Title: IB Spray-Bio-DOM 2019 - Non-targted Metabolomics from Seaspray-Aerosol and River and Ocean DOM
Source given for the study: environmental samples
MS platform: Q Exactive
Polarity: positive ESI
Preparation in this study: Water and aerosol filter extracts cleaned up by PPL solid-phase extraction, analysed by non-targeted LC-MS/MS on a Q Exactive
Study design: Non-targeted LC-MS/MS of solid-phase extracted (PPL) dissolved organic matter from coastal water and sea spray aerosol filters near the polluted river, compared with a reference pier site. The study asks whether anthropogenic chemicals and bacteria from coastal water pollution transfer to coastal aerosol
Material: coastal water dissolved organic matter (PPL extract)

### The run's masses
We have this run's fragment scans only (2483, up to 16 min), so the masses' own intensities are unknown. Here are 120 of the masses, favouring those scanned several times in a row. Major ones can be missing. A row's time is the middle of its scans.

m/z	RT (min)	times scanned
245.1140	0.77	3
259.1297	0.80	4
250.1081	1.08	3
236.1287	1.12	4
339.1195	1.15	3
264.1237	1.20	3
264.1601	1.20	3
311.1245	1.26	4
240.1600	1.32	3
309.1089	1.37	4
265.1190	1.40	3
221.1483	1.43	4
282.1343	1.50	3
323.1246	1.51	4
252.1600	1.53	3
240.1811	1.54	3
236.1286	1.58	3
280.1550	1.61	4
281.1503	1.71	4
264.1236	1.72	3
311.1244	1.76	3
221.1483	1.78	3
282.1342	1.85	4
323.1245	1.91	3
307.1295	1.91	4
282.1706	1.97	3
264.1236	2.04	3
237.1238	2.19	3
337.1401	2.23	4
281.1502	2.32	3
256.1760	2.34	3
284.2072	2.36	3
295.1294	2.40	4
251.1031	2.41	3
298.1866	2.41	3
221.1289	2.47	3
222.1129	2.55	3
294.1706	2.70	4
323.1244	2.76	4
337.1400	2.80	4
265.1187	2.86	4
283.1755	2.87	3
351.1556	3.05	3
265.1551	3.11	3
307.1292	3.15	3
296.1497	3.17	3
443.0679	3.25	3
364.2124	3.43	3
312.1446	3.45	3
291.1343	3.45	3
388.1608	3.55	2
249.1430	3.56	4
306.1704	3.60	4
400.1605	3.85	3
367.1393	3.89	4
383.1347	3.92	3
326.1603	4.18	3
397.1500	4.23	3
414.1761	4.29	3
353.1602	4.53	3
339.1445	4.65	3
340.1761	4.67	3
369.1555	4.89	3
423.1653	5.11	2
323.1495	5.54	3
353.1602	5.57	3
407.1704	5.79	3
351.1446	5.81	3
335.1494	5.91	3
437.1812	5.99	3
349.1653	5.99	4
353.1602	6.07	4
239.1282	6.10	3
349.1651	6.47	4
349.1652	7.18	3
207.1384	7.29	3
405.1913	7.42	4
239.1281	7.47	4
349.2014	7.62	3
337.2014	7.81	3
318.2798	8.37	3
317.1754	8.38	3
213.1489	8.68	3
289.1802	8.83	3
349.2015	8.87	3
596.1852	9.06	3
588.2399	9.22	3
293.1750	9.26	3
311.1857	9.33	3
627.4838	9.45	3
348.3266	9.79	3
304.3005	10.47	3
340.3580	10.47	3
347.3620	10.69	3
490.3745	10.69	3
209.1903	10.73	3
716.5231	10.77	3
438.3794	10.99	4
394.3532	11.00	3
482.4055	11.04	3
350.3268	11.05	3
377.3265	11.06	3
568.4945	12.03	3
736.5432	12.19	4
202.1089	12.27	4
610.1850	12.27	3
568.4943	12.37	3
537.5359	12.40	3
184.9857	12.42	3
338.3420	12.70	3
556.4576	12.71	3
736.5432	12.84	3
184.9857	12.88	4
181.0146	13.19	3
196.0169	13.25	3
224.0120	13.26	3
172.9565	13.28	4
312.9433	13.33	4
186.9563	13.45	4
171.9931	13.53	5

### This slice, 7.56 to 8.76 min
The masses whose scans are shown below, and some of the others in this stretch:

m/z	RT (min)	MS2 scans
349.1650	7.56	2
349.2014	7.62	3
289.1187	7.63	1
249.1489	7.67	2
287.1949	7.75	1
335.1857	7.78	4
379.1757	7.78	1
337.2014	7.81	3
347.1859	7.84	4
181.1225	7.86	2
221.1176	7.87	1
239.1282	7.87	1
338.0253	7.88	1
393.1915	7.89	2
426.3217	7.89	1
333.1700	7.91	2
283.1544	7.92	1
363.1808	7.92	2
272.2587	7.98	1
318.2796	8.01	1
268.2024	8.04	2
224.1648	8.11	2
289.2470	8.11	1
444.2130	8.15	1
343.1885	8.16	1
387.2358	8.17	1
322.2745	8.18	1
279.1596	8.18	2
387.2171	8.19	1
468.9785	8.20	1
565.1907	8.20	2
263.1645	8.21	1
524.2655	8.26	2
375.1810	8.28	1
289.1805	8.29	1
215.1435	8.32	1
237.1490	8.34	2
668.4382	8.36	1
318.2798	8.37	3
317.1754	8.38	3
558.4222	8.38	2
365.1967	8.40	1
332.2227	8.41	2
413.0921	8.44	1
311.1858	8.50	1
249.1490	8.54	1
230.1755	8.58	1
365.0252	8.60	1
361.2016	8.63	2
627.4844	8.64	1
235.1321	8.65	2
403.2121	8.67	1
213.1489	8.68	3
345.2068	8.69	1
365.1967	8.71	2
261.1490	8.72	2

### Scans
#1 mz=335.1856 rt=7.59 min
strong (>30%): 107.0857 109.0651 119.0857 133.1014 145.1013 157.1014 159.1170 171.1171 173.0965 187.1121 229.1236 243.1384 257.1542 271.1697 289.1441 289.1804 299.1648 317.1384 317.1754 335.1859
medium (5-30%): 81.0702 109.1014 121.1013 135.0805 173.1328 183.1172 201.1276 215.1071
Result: Composition C19H27O5+; not identified further.
Assigned peaks: 335.1859: C19H27O5+ precursor; 317.1754: C19H25O4+ (H2O lost); 299.1648: C19H23O3+ (2 H2O lost); 289.1804: C18H25O3+ (CH2O2 lost); 289.1441: C17H21O4+ (C2H6O lost); 271.1697: C18H23O2+ (CH2O2 + H2O lost); 257.1542: C17H21O2+ (C2H6O3 lost); 243.1384: C16H19O2+ (C3H8O3 lost); 229.1236: C15H17O2+; 215.1071: C14H15O2+; 201.1276: C14H17O+; 187.1121: C13H15O+; 183.1172: C14H15+; 173.1328: C13H17+; 173.0965: C12H13O+; 171.1171: C13H15+; 159.1170: C12H15+; 157.1014: C12H13+; 145.1013: C11H13+; 135.0805: C9H11O+; 133.1014: C10H13+; 121.1013: C9H13+; 119.0857: C9H11+; 109.1014: C8H13+; 109.0651: C7H9O+; 107.0857: C8H11+; 81.0702: C6H9+

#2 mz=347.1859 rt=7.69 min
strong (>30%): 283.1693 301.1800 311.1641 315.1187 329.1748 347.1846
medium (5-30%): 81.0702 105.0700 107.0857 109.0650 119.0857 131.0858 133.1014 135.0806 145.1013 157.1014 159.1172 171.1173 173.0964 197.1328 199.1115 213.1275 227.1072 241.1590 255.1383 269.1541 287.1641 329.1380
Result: Composition C20H27O5+; not identified further.
Assigned peaks: 347.1846: C20H27O5+ precursor; 329.1748: C20H25O4+ (H2O lost); 311.1641: C20H23O3+ (2 H2O lost); 301.1800: C19H25O3+ (CH2O2 lost); 287.1641: C18H23O3+ (C2H4O2 lost); 283.1693: C19H23O2+ (CH2O2 + H2O lost); 269.1541: C18H21O2+ (C2H6O3 lost); 255.1383: C17H19O2+ (C3H8O3 lost); 241.1590: C17H21O+; 227.1072: C15H15O2+; 213.1275: C15H17O+; 199.1115: C14H15O+; 197.1328: C15H17+; 173.0964: C12H13O+; 171.1173: C13H15+; 159.1172: C12H15+; 157.1014: C12H13+; 145.1013: C11H13+; 135.0806: C9H11O+; 133.1014: C10H13+; 131.0858: C10H11+; 119.0857: C9H11+; 109.0650: C7H9O+; 107.0857: C8H11+; 105.0700: C8H9+; 81.0702: C6H9+

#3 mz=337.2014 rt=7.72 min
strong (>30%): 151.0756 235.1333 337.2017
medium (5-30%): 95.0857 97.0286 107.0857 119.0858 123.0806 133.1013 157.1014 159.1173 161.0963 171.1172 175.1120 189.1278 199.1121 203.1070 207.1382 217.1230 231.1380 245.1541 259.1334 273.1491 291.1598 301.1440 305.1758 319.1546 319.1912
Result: Composition C19H29O5+; not identified further.
Assigned peaks: 337.2017: C19H29O5+ precursor; 319.1912: C19H27O4+ (H2O lost); 305.1758: C18H25O4+ (CH4O lost); 291.1598: C17H23O4+ (C2H6O lost); 273.1491: C17H21O3+; 259.1334: C16H19O3+; 245.1541: C16H21O2+ (C3H8O3 lost); 235.1333: C14H19O3+; 231.1380: C15H19O2+; 217.1230: C14H17O2+; 207.1382: C13H19O2+; 203.1070: C13H15O2+; 189.1278: C13H17O+; 175.1120: C12H15O+; 171.1172: C13H15+; 161.0963: C11H13O+; 159.1173: C12H15+; 157.1014: C12H13+; 151.0756: C9H11O2+; 133.1013: C10H13+; 123.0806: C8H11O+; 119.0858: C9H11+; 107.0857: C8H11+; 97.0286: C5H5O2+; 95.0857: C7H11+

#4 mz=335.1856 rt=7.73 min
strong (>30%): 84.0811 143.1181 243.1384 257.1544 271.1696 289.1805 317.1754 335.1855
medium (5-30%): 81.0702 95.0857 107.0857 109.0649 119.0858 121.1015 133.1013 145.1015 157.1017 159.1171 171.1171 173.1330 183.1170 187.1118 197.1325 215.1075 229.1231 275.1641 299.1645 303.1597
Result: Precursor loses H2O to 317.1754, 2 H2O to 299.1645, CH2O2 to 289.1805, CH2O2 + H2O to 271.1696. By mass alone: 173.1330 C13H17+, 171.1171 C13H15+, 159.1171 C12H15+, 157.1017 C12H13+, 145.1015 C11H13+, 143.1181 C7H15N2O+, 133.1013 C10H13+, 121.1015 C9H13+, 119.0858 C9H11+, 109.0649 C7H9O+, 107.0857 C8H11+, 95.0857 C7H11+, 84.0811 C5H10N+, 81.0702 C6H9+. Possible markers: 84.0811 (lysine or pipecolate immonium).

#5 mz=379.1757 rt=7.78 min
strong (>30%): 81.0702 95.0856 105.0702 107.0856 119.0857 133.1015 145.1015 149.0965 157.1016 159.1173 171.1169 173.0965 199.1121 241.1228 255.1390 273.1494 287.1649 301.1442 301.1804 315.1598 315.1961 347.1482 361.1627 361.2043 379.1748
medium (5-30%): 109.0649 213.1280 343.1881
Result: Likely formula C20H26O7 ([M+H]+, ion C20H27O7+).
Assigned peaks: 379.1748: C20H27O7+ precursor; 315.1598: C19H23O4+ (CH2O2 + H2O lost); 301.1804: C19H25O3+ (CH2O4 lost); 301.1442: C18H21O4+ (C2H6O3 lost); 287.1649: C18H23O3+ (C2H4O4 lost); 273.1494: C17H21O3+; 255.1390: C17H19O2+; 241.1228: C16H17O2+; 213.1280: C15H17O+; 199.1121: C14H15O+; 173.0965: C12H13O+; 171.1169: C13H15+; 159.1173: C12H15+; 157.1016: C12H13+; 149.0965: C10H13O+; 145.1015: C11H13+; 133.1015: C10H13+; 119.0857: C9H11+; 109.0649: C7H9O+; 107.0856: C8H11+; 105.0702: C8H9+; 95.0856: C7H11+; 81.0702: C6H9+

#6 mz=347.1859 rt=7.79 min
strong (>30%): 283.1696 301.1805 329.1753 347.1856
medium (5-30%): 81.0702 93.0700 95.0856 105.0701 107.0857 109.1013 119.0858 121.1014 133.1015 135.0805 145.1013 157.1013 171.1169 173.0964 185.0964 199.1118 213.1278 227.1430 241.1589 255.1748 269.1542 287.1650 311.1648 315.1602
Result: Composition C20H27O5+; not identified further.
Assigned peaks: 347.1856: C20H27O5+ precursor; 329.1753: C20H25O4+ (H2O lost); 315.1602: C19H23O4+ (CH4O lost); 311.1648: C20H23O3+ (2 H2O lost); 301.1805: C19H25O3+ (CH2O2 lost); 287.1650: C18H23O3+ (C2H4O2 lost); 283.1696: C19H23O2+ (CH2O2 + H2O lost); 269.1542: C18H21O2+ (C2H6O3 lost); 255.1748: C18H23O+ (C2H4O4 lost); 241.1589: C17H21O+; 227.1430: C16H19O+; 213.1278: C15H17O+; 199.1118: C14H15O+; 185.0964: C13H13O+; 173.0964: C12H13O+; 171.1169: C13H15+; 157.1013: C12H13+; 145.1013: C11H13+; 135.0805: C9H11O+; 133.1015: C10H13+; 121.1014: C9H13+; 119.0858: C9H11+; 109.1013: C8H13+; 107.0857: C8H11+; 105.0701: C8H9+; 95.0856: C7H11+; 93.0700: C7H9+; 81.0702: C6H9+

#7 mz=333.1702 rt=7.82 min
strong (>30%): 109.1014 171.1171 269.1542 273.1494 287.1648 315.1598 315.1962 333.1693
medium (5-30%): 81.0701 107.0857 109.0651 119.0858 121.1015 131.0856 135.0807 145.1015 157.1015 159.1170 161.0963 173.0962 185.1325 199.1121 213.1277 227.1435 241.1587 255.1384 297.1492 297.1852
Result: Composition C19H25O5+; not identified further.
Assigned peaks: 333.1693: C19H25O5+ precursor; 315.1598: C19H23O4+ (H2O lost); 297.1492: C19H21O3+ (2 H2O lost); 287.1648: C18H23O3+ (CH2O2 lost); 273.1494: C17H21O3+ (C2H4O2 lost); 269.1542: C18H21O2+ (CH2O2 + H2O lost); 255.1384: C17H19O2+ (C2H6O3 lost); 241.1587: C17H21O+ (C2H4O4 lost); 227.1435: C16H19O+; 213.1277: C15H17O+; 199.1121: C14H15O+; 185.1325: C14H17+; 173.0962: C12H13O+; 171.1171: C13H15+; 161.0963: C11H13O+; 159.1170: C12H15+; 157.1015: C12H13+; 145.1015: C11H13+; 135.0807: C9H11O+; 131.0856: C10H11+; 121.1015: C9H13+; 119.0858: C9H11+; 109.1014: C8H13+; 109.0651: C7H9O+; 107.0857: C8H11+; 81.0701: C6H9+

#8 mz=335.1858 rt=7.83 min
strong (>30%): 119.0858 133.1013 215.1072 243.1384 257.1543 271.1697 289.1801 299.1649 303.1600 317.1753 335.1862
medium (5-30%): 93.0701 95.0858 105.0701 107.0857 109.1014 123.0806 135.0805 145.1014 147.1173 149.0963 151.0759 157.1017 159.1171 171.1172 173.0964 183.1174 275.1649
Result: Composition C19H27O5+; not identified further.
Assigned peaks: 335.1862: C19H27O5+ precursor; 317.1753: C19H25O4+ (H2O lost); 303.1600: C18H23O4+ (CH4O lost); 299.1649: C19H23O3+ (2 H2O lost); 289.1801: C18H25O3+ (CH2O2 lost); 275.1649: C17H23O3+ (C2H4O2 lost); 271.1697: C18H23O2+ (CH2O2 + H2O lost); 257.1543: C17H21O2+ (C2H6O3 lost); 243.1384: C16H19O2+ (C3H8O3 lost); 215.1072: C14H15O2+; 183.1174: C14H15+; 173.0964: C12H13O+; 171.1172: C13H15+; 159.1171: C12H15+; 157.1017: C12H13+; 151.0759: C9H11O2+; 149.0963: C10H13O+; 147.1173: C11H15+; 145.1014: C11H13+; 135.0805: C9H11O+; 133.1013: C10H13+; 123.0806: C8H11O+; 119.0858: C9H11+; 109.1014: C8H13+; 107.0857: C8H11+; 105.0701: C8H9+; 95.0858: C7H11+; 93.0701: C7H9+

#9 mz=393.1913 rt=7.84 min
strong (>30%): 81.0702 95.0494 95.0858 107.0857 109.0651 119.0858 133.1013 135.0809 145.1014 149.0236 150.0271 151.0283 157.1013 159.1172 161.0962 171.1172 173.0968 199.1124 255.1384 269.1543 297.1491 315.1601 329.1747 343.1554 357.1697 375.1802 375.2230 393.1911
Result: Likely formula C21H28O7 ([M+H]+, ion C21H29O7+).
Assigned peaks: 393.1911: C21H29O7+ precursor; 375.1802: C21H27O6+ (H2O lost); 357.1697: C21H25O5+ (2 H2O lost); 343.1554: C20H23O5+; 329.1747: C20H25O4+ (CH2O2 + H2O lost); 315.1601: C19H23O4+ (C2H6O3 lost); 297.1491: C19H21O3+; 269.1543: C18H21O2+; 255.1384: C17H19O2+; 199.1124: C14H15O+; 173.0968: C12H13O+; 171.1172: C13H15+; 161.0962: C11H13O+; 159.1172: C12H15+; 157.1013: C12H13+; 149.0236: C8H5O3+; 145.1014: C11H13+; 135.0809: C9H11O+; 133.1013: C10H13+; 119.0858: C9H11+; 109.0651: C7H9O+; 107.0857: C8H11+; 95.0858: C7H11+; 95.0494: C6H7O+; 81.0702: C6H9+

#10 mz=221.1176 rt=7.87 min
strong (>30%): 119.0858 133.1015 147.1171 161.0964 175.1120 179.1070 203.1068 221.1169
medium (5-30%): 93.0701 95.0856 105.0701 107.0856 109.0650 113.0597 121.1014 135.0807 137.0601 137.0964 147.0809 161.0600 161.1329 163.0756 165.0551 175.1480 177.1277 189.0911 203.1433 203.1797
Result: Likely formula C13H16O3 ([M+H]+, ion C13H17O3+).
Assigned peaks: 221.1169: C13H17O3+ precursor; 203.1068: C13H15O2+ (H2O lost); 189.0911: C12H13O2+ (CH4O lost); 179.1070: C11H15O2+ (C2H2O lost); 177.1277: C12H17O+ (CO2 lost); 175.1120: C12H15O+ (CH2O2 lost); 165.0551: C9H9O3+ (C4H8 lost); 163.0756: C10H11O2+ (C3H6O lost); 161.0964: C11H13O+ (C2H4O2 lost); 161.0600: C10H9O2+ (C3H8O lost); 147.1171: C11H15+ (C2H2O3 lost); 147.0809: C10H11O+ (C3H6O2 lost); 137.0964: C9H13O+ (C4H4O2 lost); 137.0601: C8H9O2+ (C5H8O lost); 135.0807: C9H11O+ (C4H6O2 lost); 133.1015: C10H13+ (C3H4O3 lost); 121.1014: C9H13+; 119.0858: C9H11+; 113.0597: C6H9O2+; 109.0650: C7H9O+; 107.0856: C8H11+; 105.0701: C8H9+; 95.0856: C7H11+; 93.0701: C7H9+

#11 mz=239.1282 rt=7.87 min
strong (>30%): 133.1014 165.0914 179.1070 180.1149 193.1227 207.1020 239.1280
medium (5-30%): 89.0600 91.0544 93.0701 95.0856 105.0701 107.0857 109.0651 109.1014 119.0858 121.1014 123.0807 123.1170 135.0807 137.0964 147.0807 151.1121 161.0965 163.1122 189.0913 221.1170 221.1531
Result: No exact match. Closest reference: Methyl jasmonate, CCC=CCC1C(=O)CCC1CC(=O)OC ([M+H]+ 225.1485), shifted by +13.9793 (+O -H2). So [M+H]+ of C13H18O4. The scaffold is a hypothesis.
Assigned peaks: 239.1280: C13H19O4+ precursor; 221.1170: C13H17O3+ (H2O lost); 207.1020: C12H15O3+ (CH4O lost); 193.1227: C12H17O2+ (CH2O2 lost); 189.0913: C12H13O2+; 179.1070: C11H15O2+ (C2H4O2 lost); 165.0914: C10H13O2+ (C3H6O2 lost); 163.1122: C11H15O+ (C2H4O3 lost); 161.0965: C11H13O+ (C2H6O3 lost); 151.1121: C10H15O+ (C3H4O3 lost); 147.0807: C10H11O+ (C3H8O3 lost); 137.0964: C9H13O+; 135.0807: C9H11O+; 133.1014: C10H13+; 123.1170: C9H15+; 123.0807: C8H11O+; 121.1014: C9H13+; 119.0858: C9H11+; 109.1014: C8H13+; 109.0651: C7H9O+; 107.0857: C8H11+; 105.0701: C8H9+; 95.0856: C7H11+; 93.0701: C7H9+; 91.0544: C7H7+

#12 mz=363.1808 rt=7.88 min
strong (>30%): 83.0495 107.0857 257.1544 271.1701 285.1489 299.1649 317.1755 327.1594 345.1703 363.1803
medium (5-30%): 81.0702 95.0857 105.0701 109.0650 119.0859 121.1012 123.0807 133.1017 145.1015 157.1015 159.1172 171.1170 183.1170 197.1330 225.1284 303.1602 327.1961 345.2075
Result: Likely formula C20H26O6 ([M+H]+, ion C20H27O6+).
Assigned peaks: 363.1803: C20H27O6+ precursor; 345.1703: C20H25O5+ (H2O lost); 327.1594: C20H23O4+ (2 H2O lost); 317.1755: C19H25O4+ (CH2O2 lost); 303.1602: C18H23O4+ (C2H4O2 lost); 299.1649: C19H23O3+ (CH2O2 + H2O lost); 285.1489: C18H21O3+ (C2H6O3 lost); 271.1701: C18H23O2+ (C2H4O4 lost); 257.1544: C17H21O2+; 225.1284: C16H17O+; 197.1330: C15H17+; 183.1170: C14H15+; 171.1170: C13H15+; 159.1172: C12H15+; 157.1015: C12H13+; 145.1015: C11H13+; 133.1017: C10H13+; 123.0807: C8H11O+; 121.1012: C9H13+; 119.0859: C9H11+; 109.0650: C7H9O+; 107.0857: C8H11+; 105.0701: C8H9+; 95.0857: C7H11+; 83.0495: C5H7O+; 81.0702: C6H9+

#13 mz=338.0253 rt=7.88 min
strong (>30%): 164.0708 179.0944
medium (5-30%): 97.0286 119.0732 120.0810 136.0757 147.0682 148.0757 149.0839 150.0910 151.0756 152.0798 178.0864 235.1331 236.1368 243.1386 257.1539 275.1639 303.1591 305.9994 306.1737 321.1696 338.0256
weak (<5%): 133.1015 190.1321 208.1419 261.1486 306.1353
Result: Formula candidates: C15H13ClNO4S+ 0.21. By mass alone: 136.0757 C8H10NO+, 120.0810 C8H10N+, 97.0286 C5H5O2+.

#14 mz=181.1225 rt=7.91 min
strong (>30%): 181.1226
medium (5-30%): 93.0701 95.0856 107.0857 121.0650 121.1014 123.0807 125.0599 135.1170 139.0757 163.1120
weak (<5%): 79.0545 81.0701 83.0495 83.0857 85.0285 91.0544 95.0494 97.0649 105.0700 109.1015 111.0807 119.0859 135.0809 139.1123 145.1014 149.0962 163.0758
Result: C11H16O2, [M+H]+: Dihydroactinidiolide or an isomer (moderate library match). CC1(C)CCCC2(C)OC(=O)C=C12. (Organoheterocyclic compounds > Benzofurans).
Assigned peaks: 181.1226: C11H17O2+ precursor; 163.1120: C11H15O+ (H2O lost); 145.1014: C11H13+ (2 H2O lost); 139.0757: C8H11O2+ (C3H6 lost); 135.1170: C10H15+ (CH2O2 lost); 125.0599: C7H9O2+ (C4H8 lost); 123.0807: C8H11O+ (C3H6O lost); 121.1014: C9H13+ (C2H4O2 lost); 121.0650: C8H9O+ (C3H8O lost); 119.0859: C9H11+ (C2H6O2 lost); 109.1015: C8H13+ (C3H4O2 lost); 107.0857: C8H11+ (C3H6O2 lost); 105.0700: C8H9+ (C3H8O2 lost); 97.0649: C6H9O+ (C5H8O lost); 95.0856: C7H11+ (C4H6O2 lost); 93.0701: C7H9+ (C4H8O2 lost); 91.0544: C7H7+ (C4H10O2 lost); 83.0857: C6H11+ (C5H6O2 lost); 81.0701: C6H9+; 79.0545: C6H7+

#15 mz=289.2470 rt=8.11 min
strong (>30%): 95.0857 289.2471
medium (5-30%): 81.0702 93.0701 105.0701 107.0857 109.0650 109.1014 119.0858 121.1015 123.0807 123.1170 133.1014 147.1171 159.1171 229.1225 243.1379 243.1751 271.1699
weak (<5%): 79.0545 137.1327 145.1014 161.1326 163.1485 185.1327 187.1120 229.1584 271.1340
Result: By mass alone: 81.0702 C6H9+, 79.0545 C6H7+.

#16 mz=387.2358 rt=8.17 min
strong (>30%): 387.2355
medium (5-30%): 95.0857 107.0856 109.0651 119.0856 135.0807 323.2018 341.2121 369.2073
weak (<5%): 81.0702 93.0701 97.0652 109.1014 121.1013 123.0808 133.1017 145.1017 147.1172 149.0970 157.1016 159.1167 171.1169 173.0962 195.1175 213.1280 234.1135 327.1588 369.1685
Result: Likely formula C18H36O7 ([M+Na]+, ion C18H36NaO7+). Another ion of the same compound would help confirm this.
Assigned peaks: 387.2355: C18H36NaO7+ precursor; 195.1175: C15H15+; 173.0962: C12H13O+; 171.1169: C13H15+; 159.1167: C12H15+; 157.1016: C12H13+; 149.0970: C10H13O+; 147.1172: C11H15+; 145.1017: C11H13+; 135.0807: C9H11O+; 133.1017: C10H13+; 123.0808: C8H11O+; 121.1013: C9H13+; 119.0856: C9H11+; 109.1014: C8H13+; 109.0651: C7H9O+; 107.0856: C8H11+; 97.0652: C6H9O+; 95.0857: C7H11+; 93.0701: C7H9+; 81.0702: C6H9+

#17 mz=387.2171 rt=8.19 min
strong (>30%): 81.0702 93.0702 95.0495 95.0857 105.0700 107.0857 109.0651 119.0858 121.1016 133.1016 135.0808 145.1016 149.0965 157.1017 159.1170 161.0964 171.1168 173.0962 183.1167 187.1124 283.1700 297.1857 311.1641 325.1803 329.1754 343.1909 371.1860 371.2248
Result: Composition C23H31O5+; not identified further.
Assigned peaks: 371.1860: C22H27O5+ (CH4 lost); 343.1909: C21H27O4+ (C2H4O lost); 329.1754: C20H25O4+ (C3H6O lost); 325.1803: C21H25O3+ (C2H6O2 lost); 311.1641: C20H23O3+ (C3H8O2 lost); 297.1857: C20H25O2+ (C3H6O3 lost); 283.1700: C19H23O2+; 187.1124: C13H15O+; 183.1167: C14H15+; 173.0962: C12H13O+; 171.1168: C13H15+; 161.0964: C11H13O+; 159.1170: C12H15+; 157.1017: C12H13+; 149.0965: C10H13O+; 145.1016: C11H13+; 135.0808: C9H11O+; 133.1016: C10H13+; 121.1016: C9H13+; 119.0858: C9H11+; 109.0651: C7H9O+; 107.0857: C8H11+; 105.0700: C8H9+; 95.0857: C7H11+; 95.0495: C6H7O+; 93.0702: C7H9+; 81.0702: C6H9+

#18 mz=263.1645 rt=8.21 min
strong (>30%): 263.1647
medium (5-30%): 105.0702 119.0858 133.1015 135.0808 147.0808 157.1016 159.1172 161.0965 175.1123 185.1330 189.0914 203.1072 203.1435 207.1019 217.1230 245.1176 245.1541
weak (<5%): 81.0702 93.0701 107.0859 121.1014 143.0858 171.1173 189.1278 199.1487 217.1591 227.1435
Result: Level 3: related to the [M+H]+ ion of parthenolide, C=C1C(=O)OC2C1CCC(C)=CCCC1(C)OC21, with +CH2 (+14.0157 Da). Likely C16H22O3, observed as [M+H]+. Likely change: one more CH2 (methylated form or homolog). The scaffold is a hypothesis.
Assigned peaks: 263.1647: C16H23O3+ precursor; 245.1541: C16H21O2+ (H2O lost); 227.1435: C16H19O+ (2 H2O lost); 217.1591: C15H21O+ (CH2O2 lost); 217.1230: C14H17O2+ (C2H6O lost); 203.1435: C14H19O+ (C2H4O2 lost); 203.1072: C13H15O2+ (C3H8O lost); 199.1487: C15H19+ (CH2O2 + H2O lost); 189.1278: C13H17O+ (C3H6O2 lost); 189.0914: C12H13O2+ (C4H10O lost); 185.1330: C14H17+ (C2H6O3 lost); 175.1123: C12H15O+ (C4H8O2 lost); 171.1173: C13H15+ (C3H8O3 lost); 161.0965: C11H13O+; 159.1172: C12H15+; 157.1016: C12H13+; 147.0808: C10H11O+; 143.0858: C11H11+; 135.0808: C9H11O+; 133.1015: C10H13+; 121.1014: C9H13+; 119.0858: C9H11+; 107.0859: C8H11+; 105.0702: C8H9+; 93.0701: C7H9+; 81.0702: C6H9+

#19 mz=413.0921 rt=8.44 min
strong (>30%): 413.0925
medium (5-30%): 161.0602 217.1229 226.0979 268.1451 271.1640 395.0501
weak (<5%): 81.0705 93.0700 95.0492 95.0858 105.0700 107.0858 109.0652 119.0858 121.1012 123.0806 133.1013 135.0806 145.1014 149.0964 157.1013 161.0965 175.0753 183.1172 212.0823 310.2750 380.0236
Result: By mass alone: 157.1013 C12H13+, 149.0964 C10H13O+, 145.1014 C11H13+, 135.0806 C9H11O+, 133.1013 C10H13+, 123.0806 C8H11O+, 121.1012 C9H13+, 119.0858 C9H11+, 109.0652 C7H9O+, 107.0858 C8H11+, 105.0700 C8H9+, 95.0858 C7H11+, 95.0492 C6H7O+, 93.0700 C7H9+, 81.0705 C6H9+.

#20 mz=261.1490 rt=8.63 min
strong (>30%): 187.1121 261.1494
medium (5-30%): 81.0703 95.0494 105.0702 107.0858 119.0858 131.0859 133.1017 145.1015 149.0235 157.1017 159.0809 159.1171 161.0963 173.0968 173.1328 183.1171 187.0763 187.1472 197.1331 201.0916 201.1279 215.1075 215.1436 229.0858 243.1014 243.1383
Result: Composition C16H21O3+; not identified further.
Assigned peaks: 261.1494: C16H21O3+ precursor; 243.1383: C16H19O2+ (H2O lost); 215.1436: C15H19O+ (CH2O2 lost); 215.1075: C14H15O2+ (C2H6O lost); 201.1279: C14H17O+ (C2H4O2 lost); 201.0916: C13H13O2+ (C3H8O lost); 197.1331: C15H17+ (CH2O2 + H2O lost); 187.1121: C13H15O+ (C3H6O2 lost); 187.0763: C12H11O2+ (C4H10O lost); 183.1171: C14H15+ (C2H6O3 lost); 173.1328: C13H17+ (C3H4O3 lost); 173.0968: C12H13O+ (C4H8O2 lost); 161.0963: C11H13O+; 159.1171: C12H15+; 159.0809: C11H11O+; 157.1017: C12H13+; 149.0235: C8H5O3+; 145.1015: C11H13+; 133.1017: C10H13+; 131.0859: C10H11+; 119.0858: C9H11+; 107.0858: C8H11+; 105.0702: C8H9+; 95.0494: C6H7O+; 81.0703: C6H9+

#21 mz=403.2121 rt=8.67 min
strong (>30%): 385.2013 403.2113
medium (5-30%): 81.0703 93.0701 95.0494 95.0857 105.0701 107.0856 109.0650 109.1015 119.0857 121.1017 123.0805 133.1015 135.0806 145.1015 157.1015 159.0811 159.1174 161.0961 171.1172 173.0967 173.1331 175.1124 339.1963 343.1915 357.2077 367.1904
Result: Composition C23H31O6+; not identified further.
Assigned peaks: 403.2113: C23H31O6+ precursor; 385.2013: C23H29O5+ (H2O lost); 367.1904: C23H27O4+ (2 H2O lost); 357.2077: C22H29O4+ (CH2O2 lost); 343.1915: C21H27O4+ (C2H4O2 lost); 339.1963: C22H27O3+ (CH2O2 + H2O lost); 175.1124: C12H15O+; 173.1331: C13H17+; 173.0967: C12H13O+; 171.1172: C13H15+; 161.0961: C11H13O+; 159.1174: C12H15+; 159.0811: C11H11O+; 157.1015: C12H13+; 145.1015: C11H13+; 135.0806: C9H11O+; 133.1015: C10H13+; 123.0805: C8H11O+; 121.1017: C9H13+; 119.0857: C9H11+; 109.1015: C8H13+; 109.0650: C7H9O+; 107.0856: C8H11+; 105.0701: C8H9+; 95.0857: C7H11+; 95.0494: C6H7O+; 93.0701: C7H9+; 81.0703: C6H9+

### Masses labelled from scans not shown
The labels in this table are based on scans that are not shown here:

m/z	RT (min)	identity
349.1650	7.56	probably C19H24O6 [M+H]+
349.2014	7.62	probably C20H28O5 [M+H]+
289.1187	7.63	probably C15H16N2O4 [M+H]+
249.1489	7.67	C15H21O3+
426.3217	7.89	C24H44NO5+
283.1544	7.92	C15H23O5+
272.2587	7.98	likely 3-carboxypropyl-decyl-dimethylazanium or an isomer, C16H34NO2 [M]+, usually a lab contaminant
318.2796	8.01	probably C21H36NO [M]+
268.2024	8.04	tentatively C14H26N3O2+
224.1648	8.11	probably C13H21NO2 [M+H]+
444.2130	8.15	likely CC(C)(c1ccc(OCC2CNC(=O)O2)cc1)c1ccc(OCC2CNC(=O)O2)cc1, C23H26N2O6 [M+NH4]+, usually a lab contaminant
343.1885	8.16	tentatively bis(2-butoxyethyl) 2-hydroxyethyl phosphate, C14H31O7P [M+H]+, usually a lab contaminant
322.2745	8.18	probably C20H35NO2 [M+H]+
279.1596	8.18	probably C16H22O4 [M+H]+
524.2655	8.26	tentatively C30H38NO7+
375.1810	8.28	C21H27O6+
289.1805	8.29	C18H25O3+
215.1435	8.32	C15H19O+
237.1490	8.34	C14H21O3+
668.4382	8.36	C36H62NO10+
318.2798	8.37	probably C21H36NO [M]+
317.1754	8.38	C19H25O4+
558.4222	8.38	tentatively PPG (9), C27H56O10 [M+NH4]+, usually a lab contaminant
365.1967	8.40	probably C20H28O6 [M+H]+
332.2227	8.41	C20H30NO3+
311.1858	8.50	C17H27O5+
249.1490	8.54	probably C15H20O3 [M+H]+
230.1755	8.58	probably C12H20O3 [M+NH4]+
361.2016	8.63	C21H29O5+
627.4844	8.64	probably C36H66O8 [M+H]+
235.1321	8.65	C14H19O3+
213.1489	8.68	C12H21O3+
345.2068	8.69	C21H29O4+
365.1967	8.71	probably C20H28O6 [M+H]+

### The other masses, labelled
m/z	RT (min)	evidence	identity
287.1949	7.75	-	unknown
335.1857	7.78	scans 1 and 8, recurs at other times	C19H27O5+ (perhaps background, or a peak's tail)
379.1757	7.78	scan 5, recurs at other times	probably C20H26O7 [M+H]+ (perhaps background, or a peak's tail)
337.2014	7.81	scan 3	C19H29O5+
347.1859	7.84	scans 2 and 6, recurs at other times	C20H27O5+ (perhaps background, or a peak's tail)
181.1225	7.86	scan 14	tentatively Dihydroactinidiolide or an isomer, C11H16O2 [M+H]+
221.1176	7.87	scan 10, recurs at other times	probably C13H16O3 [M+H]+ (perhaps background, or a peak's tail)
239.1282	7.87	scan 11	probably C13H18O4 [M+H]+
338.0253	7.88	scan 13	unknown
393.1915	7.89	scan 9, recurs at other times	probably C21H28O7 [M+H]+ (perhaps background, or a peak's tail)
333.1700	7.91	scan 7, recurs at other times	C19H25O5+ (perhaps background, or a peak's tail)
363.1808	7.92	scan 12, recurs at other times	probably C20H26O6 [M+H]+ (perhaps background, or a peak's tail)
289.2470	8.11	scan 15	unknown
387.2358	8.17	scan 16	probably C18H36O7 [M+Na]+
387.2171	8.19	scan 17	C23H31O5+
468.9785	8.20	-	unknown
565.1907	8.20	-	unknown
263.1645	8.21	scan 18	probably C16H22O3 [M+H]+
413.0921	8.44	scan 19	unknown
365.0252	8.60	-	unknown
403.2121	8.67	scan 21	C23H31O6+
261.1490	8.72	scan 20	C16H21O3+